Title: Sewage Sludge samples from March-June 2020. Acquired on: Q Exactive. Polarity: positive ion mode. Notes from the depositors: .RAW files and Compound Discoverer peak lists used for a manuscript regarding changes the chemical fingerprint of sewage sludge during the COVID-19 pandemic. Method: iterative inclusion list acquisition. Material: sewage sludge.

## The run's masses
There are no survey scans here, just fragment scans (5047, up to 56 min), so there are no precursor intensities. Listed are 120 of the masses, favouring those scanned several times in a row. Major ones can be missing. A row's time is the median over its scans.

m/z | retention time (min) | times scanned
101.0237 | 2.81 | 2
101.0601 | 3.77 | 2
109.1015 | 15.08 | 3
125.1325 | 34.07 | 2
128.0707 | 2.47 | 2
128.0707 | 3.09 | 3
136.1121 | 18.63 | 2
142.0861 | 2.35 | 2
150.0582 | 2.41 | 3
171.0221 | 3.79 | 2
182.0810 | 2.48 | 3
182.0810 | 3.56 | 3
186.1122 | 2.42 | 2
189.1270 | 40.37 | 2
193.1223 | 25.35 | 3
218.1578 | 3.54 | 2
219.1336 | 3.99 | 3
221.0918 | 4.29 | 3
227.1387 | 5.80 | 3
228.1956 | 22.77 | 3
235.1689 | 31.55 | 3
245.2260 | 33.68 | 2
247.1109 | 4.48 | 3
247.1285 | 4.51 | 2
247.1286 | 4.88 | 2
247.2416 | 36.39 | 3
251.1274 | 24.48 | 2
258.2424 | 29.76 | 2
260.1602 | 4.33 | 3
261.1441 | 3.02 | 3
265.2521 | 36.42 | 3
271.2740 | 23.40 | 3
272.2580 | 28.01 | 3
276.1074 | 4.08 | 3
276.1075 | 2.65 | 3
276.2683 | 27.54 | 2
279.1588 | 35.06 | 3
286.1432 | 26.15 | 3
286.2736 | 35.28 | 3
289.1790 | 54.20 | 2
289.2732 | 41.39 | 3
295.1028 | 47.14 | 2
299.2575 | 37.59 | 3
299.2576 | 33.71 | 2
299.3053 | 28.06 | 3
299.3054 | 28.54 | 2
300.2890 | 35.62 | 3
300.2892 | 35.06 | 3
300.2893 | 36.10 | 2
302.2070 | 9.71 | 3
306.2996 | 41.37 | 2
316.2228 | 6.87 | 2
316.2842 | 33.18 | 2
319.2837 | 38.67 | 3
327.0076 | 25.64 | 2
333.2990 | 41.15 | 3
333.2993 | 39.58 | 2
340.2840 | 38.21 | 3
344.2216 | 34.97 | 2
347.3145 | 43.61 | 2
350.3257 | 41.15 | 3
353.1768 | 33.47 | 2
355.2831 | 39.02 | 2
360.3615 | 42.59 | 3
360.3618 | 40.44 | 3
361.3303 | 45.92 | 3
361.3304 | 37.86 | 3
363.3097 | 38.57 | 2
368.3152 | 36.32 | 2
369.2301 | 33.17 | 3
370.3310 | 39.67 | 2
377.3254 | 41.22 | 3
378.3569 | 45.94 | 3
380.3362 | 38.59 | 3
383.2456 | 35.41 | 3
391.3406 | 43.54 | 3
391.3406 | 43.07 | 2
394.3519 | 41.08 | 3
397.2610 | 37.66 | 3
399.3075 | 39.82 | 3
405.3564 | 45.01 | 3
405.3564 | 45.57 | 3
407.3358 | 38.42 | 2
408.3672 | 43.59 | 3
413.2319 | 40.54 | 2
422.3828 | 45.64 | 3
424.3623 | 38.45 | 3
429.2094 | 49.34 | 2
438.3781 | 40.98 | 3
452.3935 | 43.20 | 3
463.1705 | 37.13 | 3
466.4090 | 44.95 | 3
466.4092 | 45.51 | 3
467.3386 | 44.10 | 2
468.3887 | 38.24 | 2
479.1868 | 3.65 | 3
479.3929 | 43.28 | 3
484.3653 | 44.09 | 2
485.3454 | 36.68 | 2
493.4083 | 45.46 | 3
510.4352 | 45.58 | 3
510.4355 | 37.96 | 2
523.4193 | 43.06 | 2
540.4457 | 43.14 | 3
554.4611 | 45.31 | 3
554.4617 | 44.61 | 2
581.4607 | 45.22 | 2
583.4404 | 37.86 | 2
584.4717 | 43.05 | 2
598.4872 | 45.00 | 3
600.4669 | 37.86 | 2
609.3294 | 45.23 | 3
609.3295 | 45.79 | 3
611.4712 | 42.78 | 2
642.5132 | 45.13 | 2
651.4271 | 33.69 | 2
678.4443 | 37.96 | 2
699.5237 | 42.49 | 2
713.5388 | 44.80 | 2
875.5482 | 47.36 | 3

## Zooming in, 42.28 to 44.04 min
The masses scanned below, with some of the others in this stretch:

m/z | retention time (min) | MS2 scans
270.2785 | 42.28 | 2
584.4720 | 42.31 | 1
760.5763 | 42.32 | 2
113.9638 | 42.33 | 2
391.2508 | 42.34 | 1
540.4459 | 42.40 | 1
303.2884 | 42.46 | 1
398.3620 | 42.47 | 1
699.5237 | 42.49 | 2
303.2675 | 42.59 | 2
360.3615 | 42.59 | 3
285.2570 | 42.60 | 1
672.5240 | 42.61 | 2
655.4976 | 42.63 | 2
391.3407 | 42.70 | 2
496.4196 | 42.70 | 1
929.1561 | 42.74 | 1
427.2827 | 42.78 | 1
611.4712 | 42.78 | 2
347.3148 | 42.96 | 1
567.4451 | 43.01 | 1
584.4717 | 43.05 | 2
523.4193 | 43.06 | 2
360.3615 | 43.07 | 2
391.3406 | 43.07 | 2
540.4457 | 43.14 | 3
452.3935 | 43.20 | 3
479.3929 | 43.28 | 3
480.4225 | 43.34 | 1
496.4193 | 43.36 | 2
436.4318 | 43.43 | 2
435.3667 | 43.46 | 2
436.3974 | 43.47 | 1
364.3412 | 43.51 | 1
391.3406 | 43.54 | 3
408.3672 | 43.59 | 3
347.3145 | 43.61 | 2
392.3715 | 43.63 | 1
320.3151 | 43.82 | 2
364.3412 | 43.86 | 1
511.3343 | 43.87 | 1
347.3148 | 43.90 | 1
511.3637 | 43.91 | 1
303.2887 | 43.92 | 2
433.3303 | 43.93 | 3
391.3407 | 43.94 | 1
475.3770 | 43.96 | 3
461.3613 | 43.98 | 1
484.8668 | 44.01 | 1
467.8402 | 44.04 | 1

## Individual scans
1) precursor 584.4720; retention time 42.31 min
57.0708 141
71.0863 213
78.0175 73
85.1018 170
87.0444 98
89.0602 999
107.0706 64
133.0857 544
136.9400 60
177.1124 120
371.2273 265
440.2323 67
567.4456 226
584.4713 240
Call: [M+NH4]+ of C30H62O9; a weak lead is CCCCCCCCCCCCCCOCCOCCOCCOCCOCCOCCOCCOCCO or something close to it. Class: Organooxygen compounds.
Candidates for C30H62O9 [M+NH4]+, with the chance of each:
CCCCCCCCCCCCCCOCCOCCOCCOCCOCCOCCOCCOCCO: 0.41
other: 0.59
Peak assignments:
57.0708 = C4H9+
71.0863 = C5H11+
85.1018 = C6H13+
87.0444 = C4H7O2+
89.0602 = C4H9O2+
107.0706 = C4H11O3+
133.0857 = C6H13O3+
177.1124 = C8H17O4+
584.4713 = C30H66NO9+ (precursor)

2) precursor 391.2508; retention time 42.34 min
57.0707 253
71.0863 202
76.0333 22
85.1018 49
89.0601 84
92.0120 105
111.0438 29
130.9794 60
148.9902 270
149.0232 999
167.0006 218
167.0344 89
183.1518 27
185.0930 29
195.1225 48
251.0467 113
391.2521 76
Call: Best ion formula, uncertain: C20H39O5S+. This spectrum alone may not be enough to confirm it.

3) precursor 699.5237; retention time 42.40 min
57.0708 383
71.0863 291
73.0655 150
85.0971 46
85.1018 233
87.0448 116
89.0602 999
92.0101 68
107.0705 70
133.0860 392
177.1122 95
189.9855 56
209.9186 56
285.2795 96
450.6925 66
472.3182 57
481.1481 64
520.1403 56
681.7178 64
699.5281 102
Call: [M+H]+ of C36H74O12; a weak lead is CCCCCCCCCCCCCCOCCOCCOCCOCCOCCOCCOCCOCCOCCOCCOCCO or something close to it. Class: Organooxygen compounds.
Peak assignments:
57.0708 = C4H9+
71.0863 = C5H11+
73.0655 = C4H9O+
85.1018 = C6H13+
87.0448 = C4H7O2+
89.0602 = C4H9O2+
107.0705 = C4H11O3+
133.0860 = C6H13O3+
177.1122 = C8H17O4+
285.2795 = C18H37O2+
699.5281 = C36H75O12+ (precursor)

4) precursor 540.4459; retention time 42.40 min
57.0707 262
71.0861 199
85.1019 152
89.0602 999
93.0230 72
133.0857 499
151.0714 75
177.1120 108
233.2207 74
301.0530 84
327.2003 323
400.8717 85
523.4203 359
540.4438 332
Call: [M+NH4]+ of C28H58O8; a weak lead is CCCCCCCCCCCCCCOCCOCCOCCOCCOCCOCCOCCO or something close to it. Class: Organooxygen compounds.
Peak assignments:
57.0707 = C4H9+
71.0861 = C5H11+
85.1019 = C6H13+
523.4203 = C28H59O8+
540.4438 = C28H62NO8+ (precursor)

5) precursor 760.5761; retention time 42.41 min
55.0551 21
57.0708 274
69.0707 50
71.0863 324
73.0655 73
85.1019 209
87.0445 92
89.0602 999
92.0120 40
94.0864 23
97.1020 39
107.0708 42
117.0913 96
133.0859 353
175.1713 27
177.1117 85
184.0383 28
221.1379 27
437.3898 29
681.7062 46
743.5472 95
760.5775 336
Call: [M+NH4]+ of C38H78O13; a weak lead is CCCCCCCCCCCCCCOCCOCCOCCOCCOCCOCCOCCOCCOCCOCCOCCOCCO or something close to it. Class: Organooxygen compounds.
Peak assignments:
57.0708 = C4H9+
69.0707 = C5H9+
71.0863 = C5H11+
73.0655 = C4H9O+
85.1019 = C6H13+
87.0445 = C4H7O2+
89.0602 = C4H9O2+
107.0708 = C4H11O3+
117.0913 = C6H13O2+
133.0859 = C6H13O3+
177.1117 = C8H17O4+
760.5775 = C38H82NO13+ (precursor)

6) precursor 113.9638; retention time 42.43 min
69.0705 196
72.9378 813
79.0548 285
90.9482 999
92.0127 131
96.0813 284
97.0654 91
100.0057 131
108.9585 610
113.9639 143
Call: Likely iron adduct ion: FeC2H4NO+.

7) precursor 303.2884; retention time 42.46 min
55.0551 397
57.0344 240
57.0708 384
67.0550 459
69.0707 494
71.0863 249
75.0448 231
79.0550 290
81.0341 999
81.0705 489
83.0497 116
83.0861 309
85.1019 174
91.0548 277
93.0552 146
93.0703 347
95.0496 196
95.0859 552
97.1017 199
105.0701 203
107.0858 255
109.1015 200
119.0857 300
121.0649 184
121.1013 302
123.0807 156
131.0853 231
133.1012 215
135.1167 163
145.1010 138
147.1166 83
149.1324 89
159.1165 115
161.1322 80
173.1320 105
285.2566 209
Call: By mass alone: 97.1017 C7H13+, 95.0859 C7H11+, 95.0496 C6H7O+, 93.0703 C7H9+, 93.0552 C3H9O3+, 91.0548 C7H7+, 85.1019 C6H13+, 83.0861 C6H11+, 83.0497 C5H7O+, 81.0705 C6H9+, 81.0341 C5H5O+, 79.0550 C6H7+, 71.0863 C5H11+. Often a marker: 91.0548 (benzyl or tropylium); isomers are possible.

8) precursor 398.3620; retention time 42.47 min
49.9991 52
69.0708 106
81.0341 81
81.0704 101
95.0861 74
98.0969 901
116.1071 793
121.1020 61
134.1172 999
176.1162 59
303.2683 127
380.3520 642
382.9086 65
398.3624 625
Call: Tentatively the lipid FA 18:1 amide of diisopropanolamine (C24H47NO3, [M+H]+).
Peak assignments:
69.0708 = C5H9+
81.0341 = C5H5O+
81.0704 = C6H9+
95.0861 = C7H11+
98.0969 = C6H12N+
116.1071 = C6H14NO+
121.1020 = C9H13+
134.1172 = C6H16NO2+
303.2683 = C21H35O+
398.3624 = C24H48NO3+ (precursor)

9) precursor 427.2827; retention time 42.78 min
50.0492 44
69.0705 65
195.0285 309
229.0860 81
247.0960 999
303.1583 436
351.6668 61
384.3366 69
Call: Best ion formula, uncertain: C25H40NaO4+. This ion alone may not settle the call.

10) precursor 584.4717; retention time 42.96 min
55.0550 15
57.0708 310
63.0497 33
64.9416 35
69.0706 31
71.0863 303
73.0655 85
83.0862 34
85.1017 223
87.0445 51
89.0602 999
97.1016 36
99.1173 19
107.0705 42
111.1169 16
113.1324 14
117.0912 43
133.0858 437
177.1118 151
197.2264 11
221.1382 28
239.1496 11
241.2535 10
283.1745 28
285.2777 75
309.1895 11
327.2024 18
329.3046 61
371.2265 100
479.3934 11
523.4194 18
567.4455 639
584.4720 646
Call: [M+NH4]+ of C30H62O9; a weak lead is CCCCCCCCCCCCCCOCCOCCOCCOCCOCCOCCOCCOCCO or something close to it.
Peak assignments:
57.0708 = C4H9+
71.0863 = C5H11+
73.0655 = C4H9O+
85.1017 = C6H13+
87.0445 = C4H7O2+
89.0602 = C4H9O2+
107.0705 = C4H11O3+
117.0912 = C6H13O2+
133.0858 = C6H13O3+
177.1118 = C8H17O4+
584.4720 = C30H66NO9+ (precursor)

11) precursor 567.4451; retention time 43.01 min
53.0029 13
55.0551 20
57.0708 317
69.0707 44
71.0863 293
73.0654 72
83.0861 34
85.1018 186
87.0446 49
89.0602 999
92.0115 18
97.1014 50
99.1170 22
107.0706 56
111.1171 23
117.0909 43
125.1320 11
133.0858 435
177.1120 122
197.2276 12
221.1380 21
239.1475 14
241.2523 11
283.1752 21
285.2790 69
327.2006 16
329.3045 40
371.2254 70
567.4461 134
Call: Comes out with scan 10, and together they fit one molecule, C30H62O9, as [M+NH4]+ there and [M+H]+ here. [M+H]+ of C30H62O9; a weak lead is CCCCCCCCCCCCCCOCCOCCOCCOCCOCCOCCOCCOCCO or something close to it. Class: Organooxygen compounds.
Peak assignments:
57.0708 = C4H9+
69.0707 = C5H9+
71.0863 = C5H11+
73.0654 = C4H9O+
85.1018 = C6H13+
87.0446 = C4H7O2+
89.0602 = C4H9O2+
97.1014 = C7H13+
107.0706 = C4H11O3+
117.0909 = C6H13O2+
133.0858 = C6H13O3+
177.1120 = C8H17O4+
285.2790 = C18H37O2+
567.4461 = C30H63O9+ (precursor)

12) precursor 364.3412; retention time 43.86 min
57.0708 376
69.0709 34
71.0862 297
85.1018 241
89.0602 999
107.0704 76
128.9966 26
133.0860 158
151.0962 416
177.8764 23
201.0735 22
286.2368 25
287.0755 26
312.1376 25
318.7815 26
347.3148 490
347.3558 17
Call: [M+NH4]+ of C20H42O4; a weak lead is 2-[2-(2-tetradecoxyethoxy)ethoxy]ethanol, CCCCCCCCCCCCCCOCCOCCOCCO or something close to it. Class: Organooxygen compounds.
Peak assignments:
57.0708 = C4H9+
71.0862 = C5H11+
85.1018 = C6H13+
107.0704 = C4H11O3+
151.0962 = C6H15O4+

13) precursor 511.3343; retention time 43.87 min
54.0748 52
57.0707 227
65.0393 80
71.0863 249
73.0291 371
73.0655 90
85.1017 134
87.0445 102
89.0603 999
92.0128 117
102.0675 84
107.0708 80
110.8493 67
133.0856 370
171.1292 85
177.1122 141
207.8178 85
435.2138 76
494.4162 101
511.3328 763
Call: By mass alone: 107.0708 C4H11O3+, 89.0603 C4H9O2+, 87.0445 C4H7O2+, 85.1017 C6H13+, 73.0655 C4H9O+, 73.0291 C3H5O2+, 65.0393 C5H5+. Often a marker: 89.0603 (polyethylene glycol unit); isomers are possible.

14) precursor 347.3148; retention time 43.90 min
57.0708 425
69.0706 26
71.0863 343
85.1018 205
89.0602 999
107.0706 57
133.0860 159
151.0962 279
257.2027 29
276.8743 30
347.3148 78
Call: Comes out with scan 12, and together they fit one molecule, C20H42O4, as [M+NH4]+ there and [M+H]+ here. [M+H]+ of C20H42O4; a weak lead is 2-[2-(2-tetradecoxyethoxy)ethoxy]ethanol, CCCCCCCCCCCCCCOCCOCCOCCO or something close to it. Class: Organooxygen compounds.
Peak assignments:
57.0708 = C4H9+
71.0863 = C5H11+
85.1018 = C6H13+
107.0706 = C4H11O3+
151.0962 = C6H15O4+
347.3148 = C20H43O4+ (precursor)

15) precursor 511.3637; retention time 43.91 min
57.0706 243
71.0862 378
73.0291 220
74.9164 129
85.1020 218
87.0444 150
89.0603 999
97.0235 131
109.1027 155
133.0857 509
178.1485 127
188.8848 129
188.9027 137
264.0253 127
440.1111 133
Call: By mass alone: 89.0603 C4H9O2+, 87.0444 C4H7O2+, 73.0291 C3H5O2+, 71.0862 C5H11+. Often a marker: 89.0603 (polyethylene glycol unit); isomers are possible.

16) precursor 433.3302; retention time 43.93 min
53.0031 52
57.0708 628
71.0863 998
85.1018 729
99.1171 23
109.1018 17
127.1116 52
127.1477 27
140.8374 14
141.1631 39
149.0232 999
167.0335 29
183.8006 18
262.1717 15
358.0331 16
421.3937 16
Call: Likely formula C27H44O4 ([M+H]+, ion C27H45O4+). Class: Benzene and substituted derivatives.
Candidates for C27H44O4 [M+H]+, with the chance of each:
CC(C)CCCCCCCOC(=O)c1ccccc1C(=O)OCCCCCCC(C)C: 0.14
2-O-decyl 1-O-nonyl benzene-1,2-dicarboxylate, CCCCCCCCCCOC(=O)c1ccccc1C(=O)OCCCCCCCCC: 0.09
other: 0.77
Peak assignments:
53.0031 = C3HO+
57.0708 = C4H9+
71.0863 = C5H11+
85.1018 = C6H13+
127.1116 = C8H15O+
149.0232 = C8H5O3+

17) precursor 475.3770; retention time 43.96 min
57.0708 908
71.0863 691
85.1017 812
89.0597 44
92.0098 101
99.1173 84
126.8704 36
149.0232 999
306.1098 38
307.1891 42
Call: Likely formula C30H50O4 ([M+H]+, ion C30H51O4+).
Candidates for C30H50O4 [M+H]+, with the chance of each:
bis(9-methyldecyl) benzene-1,2-dicarboxylate, CC(C)CCCCCCCCOC(=O)c1ccccc1C(=O)OCCCCCCCCC(C)C: 0.15
Diundecyl phthalate, CCCCCCCCCCCOC(=O)c1ccccc1C(=O)OCCCCCCCCCCC: 0.07
bis(3,7,7-trimethyloctyl) benzene-1,2-dicarboxylate, CC(CCCC(C)(C)C)CCOC(=O)c1ccccc1C(=O)OCCC(C)CCCC(C)(C)C: 0.05
other: 0.73
Peak assignments:
57.0708 = C4H9+
71.0863 = C5H11+
85.1017 = C6H13+
99.1173 = C7H15+
149.0232 = C8H5O3+

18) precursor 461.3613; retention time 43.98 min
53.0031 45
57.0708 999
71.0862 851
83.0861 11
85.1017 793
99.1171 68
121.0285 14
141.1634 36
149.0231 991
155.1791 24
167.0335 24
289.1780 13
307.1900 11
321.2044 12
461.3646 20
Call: [M+H]+ of C29H48O4; a weak lead is CC(C)CCCCCCCCOC(=O)c1ccccc1C(=O)OCCCCCCCC(C)C or something close to it. Class: Benzene and substituted derivatives.
Candidates for C29H48O4 [M+H]+, with the chance of each:
CC(C)CCCCCCCCOC(=O)c1ccccc1C(=O)OCCCCCCCC(C)C: 0.16
1-O-decyl 2-O-undecyl benzene-1,2-dicarboxylate, CCCCCCCCCCCOC(=O)c1ccccc1C(=O)OCCCCCCCCCC: 0.08
CC(C)CCCCCCCCCCOC(=O)c1ccccc1C(=O)OCCCCCC(C)C: 0.05
1-O-decyl 2-O-(9-methyldecyl) benzene-1,2-dicarboxylate, CCCCCCCCCCOC(=O)c1ccccc1C(=O)OCCCCCCCCC(C)C: 0.04
2-O-(8-methylnonyl) 1-O-undecyl benzene-1,2-dicarboxylate, CCCCCCCCCCCOC(=O)c1ccccc1C(=O)OCCCCCCCC(C)C: 0.03
other: 0.64
Peak assignments:
53.0031 = C3HO+
57.0708 = C4H9+
71.0862 = C5H11+
85.1017 = C6H13+
99.1171 = C7H15+
149.0231 = C8H5O3+
461.3646 = C29H49O4+ (precursor)

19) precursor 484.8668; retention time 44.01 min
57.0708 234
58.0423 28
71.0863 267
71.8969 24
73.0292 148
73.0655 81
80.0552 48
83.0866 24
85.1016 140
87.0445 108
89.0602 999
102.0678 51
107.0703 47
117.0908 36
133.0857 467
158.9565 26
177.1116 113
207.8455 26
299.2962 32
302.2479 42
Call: By mass alone: 89.0602 C4H9O2+, 87.0445 C4H7O2+, 85.1016 C6H13+, 73.0655 C4H9O+. Often a marker: 89.0602 (polyethylene glycol unit); isomers are possible.

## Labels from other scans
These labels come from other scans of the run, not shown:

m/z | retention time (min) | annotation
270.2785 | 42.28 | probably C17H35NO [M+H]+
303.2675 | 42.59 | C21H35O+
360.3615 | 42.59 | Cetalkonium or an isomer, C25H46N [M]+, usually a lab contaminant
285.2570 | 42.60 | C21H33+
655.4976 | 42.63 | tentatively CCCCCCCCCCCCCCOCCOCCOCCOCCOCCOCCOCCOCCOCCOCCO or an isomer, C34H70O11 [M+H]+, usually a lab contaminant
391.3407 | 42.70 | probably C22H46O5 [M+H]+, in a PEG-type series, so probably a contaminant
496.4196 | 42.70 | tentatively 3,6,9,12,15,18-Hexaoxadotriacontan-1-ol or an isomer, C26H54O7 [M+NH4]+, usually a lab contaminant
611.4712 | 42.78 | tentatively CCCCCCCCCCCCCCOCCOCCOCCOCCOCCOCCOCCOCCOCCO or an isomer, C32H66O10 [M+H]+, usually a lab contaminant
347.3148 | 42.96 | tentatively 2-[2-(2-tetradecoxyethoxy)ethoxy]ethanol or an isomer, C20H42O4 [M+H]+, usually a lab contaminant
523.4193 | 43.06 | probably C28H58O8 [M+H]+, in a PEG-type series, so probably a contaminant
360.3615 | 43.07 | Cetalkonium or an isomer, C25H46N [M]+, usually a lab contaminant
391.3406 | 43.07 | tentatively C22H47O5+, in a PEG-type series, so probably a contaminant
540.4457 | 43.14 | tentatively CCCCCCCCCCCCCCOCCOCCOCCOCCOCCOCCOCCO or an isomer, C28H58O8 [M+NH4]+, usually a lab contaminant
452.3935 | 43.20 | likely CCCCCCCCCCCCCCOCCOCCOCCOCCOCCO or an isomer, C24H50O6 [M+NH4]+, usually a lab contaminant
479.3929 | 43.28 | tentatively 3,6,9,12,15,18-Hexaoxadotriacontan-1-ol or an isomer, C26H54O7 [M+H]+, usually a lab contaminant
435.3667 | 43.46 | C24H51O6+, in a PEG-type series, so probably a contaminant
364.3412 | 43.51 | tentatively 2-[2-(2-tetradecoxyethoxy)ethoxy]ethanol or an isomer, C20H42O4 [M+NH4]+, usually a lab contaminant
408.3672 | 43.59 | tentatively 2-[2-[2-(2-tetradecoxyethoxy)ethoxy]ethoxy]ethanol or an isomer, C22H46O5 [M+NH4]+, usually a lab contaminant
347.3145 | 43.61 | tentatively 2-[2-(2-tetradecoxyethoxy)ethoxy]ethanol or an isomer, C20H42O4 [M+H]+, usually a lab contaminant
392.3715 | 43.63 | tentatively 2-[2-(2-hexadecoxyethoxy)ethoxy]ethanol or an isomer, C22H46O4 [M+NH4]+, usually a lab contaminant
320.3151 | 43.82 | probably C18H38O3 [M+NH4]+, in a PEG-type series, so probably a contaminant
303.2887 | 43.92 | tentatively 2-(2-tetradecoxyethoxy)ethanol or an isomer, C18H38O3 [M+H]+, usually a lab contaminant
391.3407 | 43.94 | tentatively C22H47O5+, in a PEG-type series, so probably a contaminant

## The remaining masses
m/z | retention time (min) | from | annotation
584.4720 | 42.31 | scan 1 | tentatively CCCCCCCCCCCCCCOCCOCCOCCOCCOCCOCCOCCOCCO or an isomer, C30H62O9 [M+NH4]+, usually a lab contaminant
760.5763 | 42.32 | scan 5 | tentatively CCCCCCCCCCCCCCOCCOCCOCCOCCOCCOCCOCCOCCOCCOCCOCCOCCO or an isomer, C38H78O13 [M+NH4]+, usually a lab contaminant
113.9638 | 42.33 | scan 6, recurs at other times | probably an iron adduct ion (perhaps background, or a peak's tail)
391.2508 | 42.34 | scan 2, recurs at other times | tentatively C20H39O5S+ (perhaps background, or a peak's tail)
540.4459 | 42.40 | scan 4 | tentatively CCCCCCCCCCCCCCOCCOCCOCCOCCOCCOCCOCCO or an isomer, C28H58O8 [M+NH4]+, usually a lab contaminant
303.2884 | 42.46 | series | probably a PEG-type polymer or detergent, in a series 44.026 Da apart in neutral mass
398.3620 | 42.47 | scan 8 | tentatively FA 18:1 amide of diisopropanolamine, C24H47NO3 [M+H]+, usually a lab contaminant
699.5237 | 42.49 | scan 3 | tentatively CCCCCCCCCCCCCCOCCOCCOCCOCCOCCOCCOCCOCCOCCOCCOCCO or an isomer, C36H74O12 [M+H]+, usually a lab contaminant
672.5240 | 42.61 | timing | probably [M+NH4]+ of the molecule that gives 655.4976 (C34H70O11), usually a lab contaminant
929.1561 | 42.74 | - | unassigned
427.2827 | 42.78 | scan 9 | tentatively C25H40NaO4+
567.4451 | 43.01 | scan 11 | tentatively CCCCCCCCCCCCCCOCCOCCOCCOCCOCCOCCOCCOCCO or an isomer, C30H62O9 [M+H]+, usually a lab contaminant
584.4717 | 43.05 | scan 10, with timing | probably [M+NH4]+ of the molecule that gives 567.4451 (tentatively CCCCCCCCCCCCCCOCCOCCOCCOCCOCCOCCOCCOCCO or an isomer), usually a lab contaminant
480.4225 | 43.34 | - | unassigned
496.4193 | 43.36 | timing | probably [M+NH4]+ of the molecule that gives 479.3929 (tentatively 3,6,9,12,15,18-Hexaoxadotriacontan-1-ol or an isomer), usually a lab contaminant
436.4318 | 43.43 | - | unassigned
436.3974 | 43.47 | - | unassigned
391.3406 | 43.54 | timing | probably [M+H]+ of the molecule that gives 408.3672 (C22H46O5), usually a lab contaminant
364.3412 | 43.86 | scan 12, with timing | probably [M+NH4]+ of the molecule that gives 347.3148 (tentatively 2-[2-(2-tetradecoxyethoxy)ethoxy]ethanol or an isomer), usually a lab contaminant
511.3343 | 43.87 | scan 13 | unassigned
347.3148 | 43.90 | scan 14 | tentatively 2-[2-(2-tetradecoxyethoxy)ethoxy]ethanol or an isomer, C20H42O4 [M+H]+, usually a lab contaminant
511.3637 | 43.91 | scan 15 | unassigned
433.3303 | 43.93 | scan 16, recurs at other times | probably C27H44O4 [M+H]+ (perhaps background, or a peak's tail)
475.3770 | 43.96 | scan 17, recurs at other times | probably C30H50O4 [M+H]+ (perhaps background, or a peak's tail)
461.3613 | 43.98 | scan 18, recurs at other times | tentatively CC(C)CCCCCCCCOC(=O)c1ccccc1C(=O)OCCCCCCCC(C)C or an isomer, C29H48O4 [M+H]+, usually a lab contaminant (perhaps background, or a peak's tail)
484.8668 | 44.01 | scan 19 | unassigned
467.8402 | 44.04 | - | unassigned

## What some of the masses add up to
- At 42.63 min, 2 masses probably come from one molecule, tentatively CCCCCCCCCCCCCCOCCOCCOCCOCCOCCOCCOCCOCCOCCOCCO or an isomer (C34H70O11), usually a lab contaminant: 655.4976 [M+H]+ and 672.5240 [M+NH4]+.
- At 43.01 min, 2 masses probably come from one molecule, tentatively CCCCCCCCCCCCCCOCCOCCOCCOCCOCCOCCOCCOCCO or an isomer (C30H62O9), usually a lab contaminant: 567.4451 [M+H]+ and 584.4717 [M+NH4]+.
- At 43.28 min, 2 masses probably come from one molecule, tentatively 3,6,9,12,15,18-Hexaoxadotriacontan-1-ol or an isomer (C26H54O7), usually a lab contaminant: 479.3929 [M+H]+ and 496.4193 [M+NH4]+.
- At 43.59 min, 2 masses probably come from one molecule, tentatively 2-[2-[2-(2-tetradecoxyethoxy)ethoxy]ethoxy]ethanol or an isomer (C22H46O5), usually a lab contaminant: 408.3672 [M+NH4]+ and 391.3406 [M+H]+.
- At 43.90 min, 2 masses probably come from one molecule, tentatively 2-[2-(2-tetradecoxyethoxy)ethoxy]ethanol or an isomer (C20H42O4), usually a lab contaminant: 347.3148 [M+H]+ and 364.3412 [M+NH4]+.